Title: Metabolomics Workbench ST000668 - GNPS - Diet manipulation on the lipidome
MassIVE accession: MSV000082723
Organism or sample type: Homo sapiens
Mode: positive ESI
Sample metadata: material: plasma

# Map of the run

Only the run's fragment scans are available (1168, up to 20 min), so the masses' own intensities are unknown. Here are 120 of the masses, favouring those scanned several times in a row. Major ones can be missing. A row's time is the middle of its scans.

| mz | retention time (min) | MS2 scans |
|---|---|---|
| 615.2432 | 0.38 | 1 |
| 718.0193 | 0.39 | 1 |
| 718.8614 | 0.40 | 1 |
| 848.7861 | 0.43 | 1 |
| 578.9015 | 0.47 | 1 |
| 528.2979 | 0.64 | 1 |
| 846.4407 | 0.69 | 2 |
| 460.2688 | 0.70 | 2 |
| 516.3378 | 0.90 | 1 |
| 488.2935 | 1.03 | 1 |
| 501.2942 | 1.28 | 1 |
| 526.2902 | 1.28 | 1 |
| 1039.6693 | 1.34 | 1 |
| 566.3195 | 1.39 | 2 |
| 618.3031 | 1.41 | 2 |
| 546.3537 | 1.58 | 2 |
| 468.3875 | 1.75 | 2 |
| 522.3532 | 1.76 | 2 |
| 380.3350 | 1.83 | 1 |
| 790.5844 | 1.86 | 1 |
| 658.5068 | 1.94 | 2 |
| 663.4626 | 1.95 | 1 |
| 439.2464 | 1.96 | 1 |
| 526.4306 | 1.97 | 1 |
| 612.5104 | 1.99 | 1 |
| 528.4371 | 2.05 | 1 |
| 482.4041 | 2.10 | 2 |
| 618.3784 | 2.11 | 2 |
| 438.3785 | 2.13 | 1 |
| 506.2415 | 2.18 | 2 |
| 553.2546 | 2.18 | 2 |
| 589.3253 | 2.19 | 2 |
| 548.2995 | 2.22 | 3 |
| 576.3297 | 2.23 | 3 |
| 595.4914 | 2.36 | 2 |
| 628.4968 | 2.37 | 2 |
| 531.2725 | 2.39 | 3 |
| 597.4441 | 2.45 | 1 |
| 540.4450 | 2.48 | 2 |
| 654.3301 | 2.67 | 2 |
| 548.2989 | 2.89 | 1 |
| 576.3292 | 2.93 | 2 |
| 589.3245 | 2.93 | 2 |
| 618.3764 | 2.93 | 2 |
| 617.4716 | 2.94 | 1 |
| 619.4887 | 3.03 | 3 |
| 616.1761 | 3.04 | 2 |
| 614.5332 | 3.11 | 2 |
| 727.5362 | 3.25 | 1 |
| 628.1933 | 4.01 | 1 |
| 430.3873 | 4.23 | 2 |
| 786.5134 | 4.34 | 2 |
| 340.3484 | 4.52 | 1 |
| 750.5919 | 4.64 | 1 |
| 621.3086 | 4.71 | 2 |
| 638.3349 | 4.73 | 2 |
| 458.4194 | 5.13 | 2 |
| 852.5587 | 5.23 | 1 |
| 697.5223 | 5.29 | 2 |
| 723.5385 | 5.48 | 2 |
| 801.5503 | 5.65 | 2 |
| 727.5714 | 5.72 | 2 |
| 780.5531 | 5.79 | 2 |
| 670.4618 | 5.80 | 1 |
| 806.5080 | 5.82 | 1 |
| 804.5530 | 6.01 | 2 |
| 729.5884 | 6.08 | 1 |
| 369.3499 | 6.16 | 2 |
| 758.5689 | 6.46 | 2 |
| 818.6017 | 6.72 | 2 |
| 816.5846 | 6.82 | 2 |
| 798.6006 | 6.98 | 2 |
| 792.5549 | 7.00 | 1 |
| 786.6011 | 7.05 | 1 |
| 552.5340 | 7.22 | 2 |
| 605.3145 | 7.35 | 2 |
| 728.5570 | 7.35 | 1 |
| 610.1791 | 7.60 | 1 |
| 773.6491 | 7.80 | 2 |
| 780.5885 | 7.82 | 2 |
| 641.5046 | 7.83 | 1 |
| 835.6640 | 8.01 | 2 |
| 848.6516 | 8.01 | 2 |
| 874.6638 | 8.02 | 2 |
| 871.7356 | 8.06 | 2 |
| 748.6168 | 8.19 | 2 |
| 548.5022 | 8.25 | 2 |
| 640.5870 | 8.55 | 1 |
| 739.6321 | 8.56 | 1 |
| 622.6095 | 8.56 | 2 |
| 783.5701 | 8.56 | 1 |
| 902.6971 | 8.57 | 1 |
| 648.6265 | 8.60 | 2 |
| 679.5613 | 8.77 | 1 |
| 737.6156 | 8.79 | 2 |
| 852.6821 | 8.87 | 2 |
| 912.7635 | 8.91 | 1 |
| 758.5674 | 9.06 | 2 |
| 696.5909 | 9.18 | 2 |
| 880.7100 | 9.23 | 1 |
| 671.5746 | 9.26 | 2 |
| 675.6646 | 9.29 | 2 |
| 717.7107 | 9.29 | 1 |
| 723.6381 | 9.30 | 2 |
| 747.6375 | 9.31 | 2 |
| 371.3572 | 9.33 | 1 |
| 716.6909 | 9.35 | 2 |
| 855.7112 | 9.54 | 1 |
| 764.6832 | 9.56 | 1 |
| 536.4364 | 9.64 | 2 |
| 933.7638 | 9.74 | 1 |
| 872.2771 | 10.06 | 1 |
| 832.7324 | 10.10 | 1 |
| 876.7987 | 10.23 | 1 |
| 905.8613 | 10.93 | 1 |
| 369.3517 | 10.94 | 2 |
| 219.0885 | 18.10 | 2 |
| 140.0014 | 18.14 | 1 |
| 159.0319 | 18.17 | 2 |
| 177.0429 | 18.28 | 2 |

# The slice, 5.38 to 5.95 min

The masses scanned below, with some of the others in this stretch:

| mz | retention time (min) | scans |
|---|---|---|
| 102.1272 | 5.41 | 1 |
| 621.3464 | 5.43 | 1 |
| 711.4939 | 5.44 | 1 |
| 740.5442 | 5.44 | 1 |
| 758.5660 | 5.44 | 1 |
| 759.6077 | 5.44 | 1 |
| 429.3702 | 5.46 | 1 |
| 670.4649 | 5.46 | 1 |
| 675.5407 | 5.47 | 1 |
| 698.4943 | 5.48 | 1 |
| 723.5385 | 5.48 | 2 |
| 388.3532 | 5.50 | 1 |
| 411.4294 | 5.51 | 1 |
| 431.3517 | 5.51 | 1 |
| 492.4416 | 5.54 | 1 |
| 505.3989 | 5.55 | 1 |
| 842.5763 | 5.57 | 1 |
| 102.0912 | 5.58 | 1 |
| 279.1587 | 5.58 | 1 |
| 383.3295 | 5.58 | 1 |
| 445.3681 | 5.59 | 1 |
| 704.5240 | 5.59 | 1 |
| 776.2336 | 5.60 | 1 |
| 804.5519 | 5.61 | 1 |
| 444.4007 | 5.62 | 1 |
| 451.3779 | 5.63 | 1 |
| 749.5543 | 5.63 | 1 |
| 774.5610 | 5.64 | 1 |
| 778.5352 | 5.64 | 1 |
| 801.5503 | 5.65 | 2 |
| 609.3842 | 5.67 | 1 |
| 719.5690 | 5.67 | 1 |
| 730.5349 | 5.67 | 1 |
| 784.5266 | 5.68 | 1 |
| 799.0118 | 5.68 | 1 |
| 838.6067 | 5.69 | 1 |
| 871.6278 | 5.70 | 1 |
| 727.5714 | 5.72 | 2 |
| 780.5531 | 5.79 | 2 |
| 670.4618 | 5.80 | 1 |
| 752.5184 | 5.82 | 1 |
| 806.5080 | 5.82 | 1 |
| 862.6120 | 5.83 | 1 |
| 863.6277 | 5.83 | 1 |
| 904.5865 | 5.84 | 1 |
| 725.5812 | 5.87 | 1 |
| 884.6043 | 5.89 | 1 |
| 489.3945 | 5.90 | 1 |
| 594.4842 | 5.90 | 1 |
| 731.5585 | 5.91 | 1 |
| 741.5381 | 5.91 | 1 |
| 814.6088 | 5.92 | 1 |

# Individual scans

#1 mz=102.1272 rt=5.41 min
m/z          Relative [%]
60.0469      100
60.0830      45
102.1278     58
Tentative composition C6H16N+. Much of the strong signal is not assigned to this ion.

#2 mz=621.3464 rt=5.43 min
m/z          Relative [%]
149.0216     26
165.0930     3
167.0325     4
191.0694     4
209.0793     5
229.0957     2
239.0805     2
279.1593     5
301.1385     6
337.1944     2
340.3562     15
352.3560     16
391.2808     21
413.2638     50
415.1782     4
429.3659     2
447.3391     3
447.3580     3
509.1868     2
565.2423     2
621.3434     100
Reads as siloxane background ion. A better scan would help confirm this. (p = 0.93)

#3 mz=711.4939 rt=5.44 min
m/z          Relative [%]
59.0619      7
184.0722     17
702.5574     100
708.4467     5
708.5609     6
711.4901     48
Tentative composition C40H72O8P+. This ion alone may not settle the call. Much of the strong signal is not assigned to this ion.

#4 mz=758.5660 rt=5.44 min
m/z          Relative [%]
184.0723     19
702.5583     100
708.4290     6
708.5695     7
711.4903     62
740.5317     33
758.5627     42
Tentative composition C42H81NO8P+. (p = 0.57).
Assigned peaks: m/z 184.0723 C5H15NO4P+ | m/z 758.5627 C42H81NO8P+ (precursor)

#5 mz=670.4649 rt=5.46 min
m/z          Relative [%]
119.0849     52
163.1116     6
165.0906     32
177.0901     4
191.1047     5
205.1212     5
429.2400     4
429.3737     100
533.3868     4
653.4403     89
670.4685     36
Likely formula C40H60O7 ([M+NH4]+, ion C40H64NO7+). A better scan would help confirm this. (p = 0.72).
Candidates for C40H60O7 [M+NH4]+, with the chance of each: CCCCCCCCCCCCCCCCCC(=O)OCC(O)C1OC(c2ccc(C)cc2)OC2COC(c3ccc(C)cc3)OC21 0.27 | other 0.73
Assigned peaks: m/z 119.0849 C9H11+ | m/z 163.1116 C11H15O+ | m/z 165.0906 C10H13O2+ | m/z 177.0901 C11H13O2+ | m/z 191.1047 C12H15O2+ | m/z 205.1212 C13H17O2+ | m/z 429.3737 C29H49O2+ | m/z 653.4403 C40H61O7+ loss of NH3 | m/z 670.4685 C40H64NO7+ (precursor)

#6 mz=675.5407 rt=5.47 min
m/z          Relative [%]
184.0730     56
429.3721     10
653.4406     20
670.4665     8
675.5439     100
[M+H]+ of SM 32:1;O2, C37H75N2O6P (rule-based lipid annotation).
Assigned peaks: m/z 184.0730 C5H15NO4P+ | m/z 675.5439 C37H76N2O6P+ (precursor)

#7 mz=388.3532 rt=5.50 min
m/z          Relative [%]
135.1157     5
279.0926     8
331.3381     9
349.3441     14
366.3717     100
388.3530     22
Tentative composition C24H47NNaO+. This ion alone may not settle the call. Much of the strong signal is not assigned to this ion.

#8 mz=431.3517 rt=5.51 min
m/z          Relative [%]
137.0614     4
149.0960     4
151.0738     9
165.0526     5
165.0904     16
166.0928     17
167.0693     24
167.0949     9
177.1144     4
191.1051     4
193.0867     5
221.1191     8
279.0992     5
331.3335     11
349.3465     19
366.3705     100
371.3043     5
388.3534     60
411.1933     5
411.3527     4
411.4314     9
Tentative composition C28H47O3+. A better scan would help confirm this.

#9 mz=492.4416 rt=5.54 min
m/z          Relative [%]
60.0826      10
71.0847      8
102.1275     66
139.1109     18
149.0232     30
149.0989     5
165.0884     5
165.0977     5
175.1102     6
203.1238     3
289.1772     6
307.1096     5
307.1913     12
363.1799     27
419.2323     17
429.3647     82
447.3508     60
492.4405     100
Small ions: 102.1275 C6H16N+, 71.0847 C5H11+.

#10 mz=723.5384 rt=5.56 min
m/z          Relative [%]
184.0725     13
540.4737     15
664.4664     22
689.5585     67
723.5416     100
Tentative composition C39H77N2NaO6P+.

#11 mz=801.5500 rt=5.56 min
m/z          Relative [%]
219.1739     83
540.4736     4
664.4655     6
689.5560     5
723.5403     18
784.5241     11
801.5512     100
Tentative composition C48H73N4O6+. (p = 0.64).
Assigned peaks: m/z 219.1739 C15H23O+ | m/z 784.5241 C48H70N3O6+ loss of NH3 | m/z 801.5512 C48H73N4O6+ (precursor)

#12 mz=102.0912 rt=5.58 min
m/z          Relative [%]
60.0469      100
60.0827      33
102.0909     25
Tentative composition C5H12NO+. Much of the strong signal is not assigned to this ion.

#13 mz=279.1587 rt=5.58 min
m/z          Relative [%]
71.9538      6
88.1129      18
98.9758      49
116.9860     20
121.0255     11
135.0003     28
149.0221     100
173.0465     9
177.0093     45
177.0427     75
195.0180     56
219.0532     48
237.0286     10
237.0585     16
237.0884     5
Likely formula C16H22O4 ([M+H]+, ion C16H23O4+). Much of the strong signal is not assigned to this ion.

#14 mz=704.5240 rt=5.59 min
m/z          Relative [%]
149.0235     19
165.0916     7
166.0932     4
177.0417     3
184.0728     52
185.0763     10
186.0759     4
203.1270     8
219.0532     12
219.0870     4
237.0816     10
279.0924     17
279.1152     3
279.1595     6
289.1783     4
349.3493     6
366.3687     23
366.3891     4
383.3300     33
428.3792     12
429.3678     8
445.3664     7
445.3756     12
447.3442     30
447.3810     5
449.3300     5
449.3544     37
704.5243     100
Lipid: PC 30:1 (C38H74NO8P, [M+H]+).
Assigned peaks: m/z 149.0235 C8H5O3+ | m/z 165.0916 C10H13O2+ | m/z 184.0728 C5H15NO4P+ | m/z 203.1270 C10H19O4+ | m/z 279.1595 C16H23O4+ | m/z 289.1783 C18H25O3+ | m/z 349.3493 C24H45O+ | m/z 383.3300 C27H43O+ | m/z 447.3810 C29H51O3+ | m/z 704.5243 C38H75NO8P+ (precursor)

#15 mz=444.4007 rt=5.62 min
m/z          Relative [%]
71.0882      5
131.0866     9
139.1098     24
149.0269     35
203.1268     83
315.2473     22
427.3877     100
Tentative composition C26H54NO4+. A better scan would help confirm this. Much of the strong signal is not assigned to this ion.

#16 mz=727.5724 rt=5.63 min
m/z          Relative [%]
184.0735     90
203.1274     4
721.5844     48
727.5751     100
SM 36:3;O2, C41H79N2O6P, [M+H]+; sphingomyelin by its class-specific fragments.
Assigned peaks: m/z 184.0735 C5H15NO4P+ | m/z 727.5751 C41H80N2O6P+ (precursor)

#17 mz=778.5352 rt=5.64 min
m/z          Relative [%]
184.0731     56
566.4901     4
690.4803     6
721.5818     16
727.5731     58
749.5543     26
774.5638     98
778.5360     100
Fragments are those of a phosphatidylcholine. Mass fits PC 36:6, C44H76NO8P, as [M+H]+.
Assigned peaks: m/z 184.0731 C5H15NO4P+ | m/z 690.4803 C40H69NO6P+ loss of C4H8O2 | m/z 778.5360 C44H77NO8P+ (precursor)

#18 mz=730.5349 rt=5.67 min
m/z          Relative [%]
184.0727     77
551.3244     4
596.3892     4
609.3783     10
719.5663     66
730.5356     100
Level 3: PC 32:2 | C40H76NO8P | [M+H]+.
Assigned peaks: m/z 184.0727 C5H15NO4P+ | m/z 730.5356 C40H77NO8P+ (precursor)

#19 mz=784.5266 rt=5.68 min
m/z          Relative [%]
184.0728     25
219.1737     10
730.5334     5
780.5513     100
Tentative composition C48H70N3O6+. This ion alone may not settle the call. Much of the strong signal is not assigned to this ion.

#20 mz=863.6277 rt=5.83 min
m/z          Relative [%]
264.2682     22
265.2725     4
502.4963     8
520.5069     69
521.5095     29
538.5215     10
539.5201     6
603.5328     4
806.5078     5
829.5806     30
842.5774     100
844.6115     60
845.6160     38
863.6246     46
Ion formula C46H88NO13+; adduct and structure open. The selected precursor is its M+1 isotope peak. (p = 0.97)

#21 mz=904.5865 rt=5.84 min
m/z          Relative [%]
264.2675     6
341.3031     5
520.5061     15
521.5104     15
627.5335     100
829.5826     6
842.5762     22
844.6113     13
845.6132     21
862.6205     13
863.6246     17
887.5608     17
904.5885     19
Ion formula C47H87NO13P+; adduct and structure open. (p = 0.97).
Assigned peaks: m/z 264.2675 C18H34N+ | m/z 341.3031 C21H41O3+ | m/z 520.5061 C34H66NO2+ | m/z 521.5104 C38H65+ | m/z 627.5335 C41H71O4+ | m/z 887.5608 C47H84O13P+ loss of NH3 | m/z 904.5885 C47H87NO13P+ (precursor)

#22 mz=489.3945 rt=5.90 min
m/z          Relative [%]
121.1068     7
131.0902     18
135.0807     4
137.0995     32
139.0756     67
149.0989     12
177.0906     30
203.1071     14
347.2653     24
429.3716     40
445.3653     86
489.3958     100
Ion formula C31H53O4+; adduct and structure open. (p = 0.91).
Assigned peaks: m/z 135.0807 C9H11O+ | m/z 139.0756 C8H11O2+ | m/z 177.0906 C11H13O2+ | m/z 203.1071 C13H15O2+ | m/z 429.3716 C29H49O2+ loss of C2H4O2 | m/z 445.3653 C29H49O3+ loss of C2H4O | m/z 489.3958 C31H53O4+ (precursor)

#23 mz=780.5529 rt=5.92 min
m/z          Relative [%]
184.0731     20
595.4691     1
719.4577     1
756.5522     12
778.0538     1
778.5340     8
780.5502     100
Fragments are those of a phosphatidylcholine. Mass fits PC 36:5, C44H78NO8P, as [M+H]+. Only the total of carbons and double bonds is known.
Assigned peaks: m/z 184.0731 C5H15NO4P+ | m/z 780.5502 C44H79NO8P+ (precursor)

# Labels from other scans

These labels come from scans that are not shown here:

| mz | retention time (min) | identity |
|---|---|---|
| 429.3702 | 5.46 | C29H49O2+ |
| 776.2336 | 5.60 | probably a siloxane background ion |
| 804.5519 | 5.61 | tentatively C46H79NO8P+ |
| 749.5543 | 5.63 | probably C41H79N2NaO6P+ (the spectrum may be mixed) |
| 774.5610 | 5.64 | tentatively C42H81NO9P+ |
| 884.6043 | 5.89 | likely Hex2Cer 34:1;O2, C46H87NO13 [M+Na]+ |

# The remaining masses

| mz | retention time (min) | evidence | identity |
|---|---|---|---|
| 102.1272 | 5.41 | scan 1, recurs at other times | tentatively C6H16N+ (the spectrum may be mixed) (perhaps background, or a peak's tail) |
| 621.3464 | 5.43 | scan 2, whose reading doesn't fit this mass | unknown |
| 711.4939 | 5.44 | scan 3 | tentatively C40H72O8P+ (the spectrum may be mixed) |
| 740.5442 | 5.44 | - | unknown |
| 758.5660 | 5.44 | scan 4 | tentatively C42H81NO8P+ |
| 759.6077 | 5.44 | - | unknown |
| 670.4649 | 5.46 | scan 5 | probably C40H60O7 [M+NH4]+ |
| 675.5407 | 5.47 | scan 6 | SM 32:1;O2, C37H75N2O6P [M+H]+ |
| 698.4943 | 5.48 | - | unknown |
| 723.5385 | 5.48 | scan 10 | tentatively C39H77N2NaO6P+ |
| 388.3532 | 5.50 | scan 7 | tentatively C24H47NNaO+ (the spectrum may be mixed) |
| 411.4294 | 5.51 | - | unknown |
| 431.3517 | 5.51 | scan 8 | tentatively C28H47O3+ |
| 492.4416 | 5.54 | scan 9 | unknown |
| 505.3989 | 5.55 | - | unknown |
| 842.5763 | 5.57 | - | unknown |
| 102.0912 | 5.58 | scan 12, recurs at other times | tentatively C5H12NO+ (the spectrum may be mixed) (perhaps background, or a peak's tail) |
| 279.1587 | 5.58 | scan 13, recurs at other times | probably C16H22O4 [M+H]+ (the spectrum may be mixed) (perhaps background, or a peak's tail) |
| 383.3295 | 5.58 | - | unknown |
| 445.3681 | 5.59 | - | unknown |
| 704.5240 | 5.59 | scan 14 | PC 30:1, C38H74NO8P [M+H]+ |
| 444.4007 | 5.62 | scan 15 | tentatively C26H54NO4+ (the spectrum may be mixed) |
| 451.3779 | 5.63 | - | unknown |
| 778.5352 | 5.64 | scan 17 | PC 36:6, C44H76NO8P [M+H]+ |
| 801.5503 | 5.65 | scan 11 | tentatively C48H73N4O6+ |
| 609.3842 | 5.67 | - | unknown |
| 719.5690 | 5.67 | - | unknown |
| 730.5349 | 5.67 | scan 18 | PC 32:2, C40H76NO8P [M+H]+ |
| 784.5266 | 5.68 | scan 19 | tentatively C48H70N3O6+ (the spectrum may be mixed) |
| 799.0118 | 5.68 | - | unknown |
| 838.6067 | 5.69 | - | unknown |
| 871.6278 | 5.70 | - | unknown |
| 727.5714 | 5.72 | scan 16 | SM 36:3;O2, C41H79N2O6P [M+H]+ |
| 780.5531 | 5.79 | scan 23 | PC 36:5, C44H78NO8P [M+H]+ |
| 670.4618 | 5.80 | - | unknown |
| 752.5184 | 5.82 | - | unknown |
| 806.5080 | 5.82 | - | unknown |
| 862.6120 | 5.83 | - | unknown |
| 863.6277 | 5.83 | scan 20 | perhaps an isotope peak of C46H88NO13+ |
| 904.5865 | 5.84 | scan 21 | C47H87NO13P+ |
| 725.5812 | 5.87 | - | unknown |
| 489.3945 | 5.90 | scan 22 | C31H53O4+ |
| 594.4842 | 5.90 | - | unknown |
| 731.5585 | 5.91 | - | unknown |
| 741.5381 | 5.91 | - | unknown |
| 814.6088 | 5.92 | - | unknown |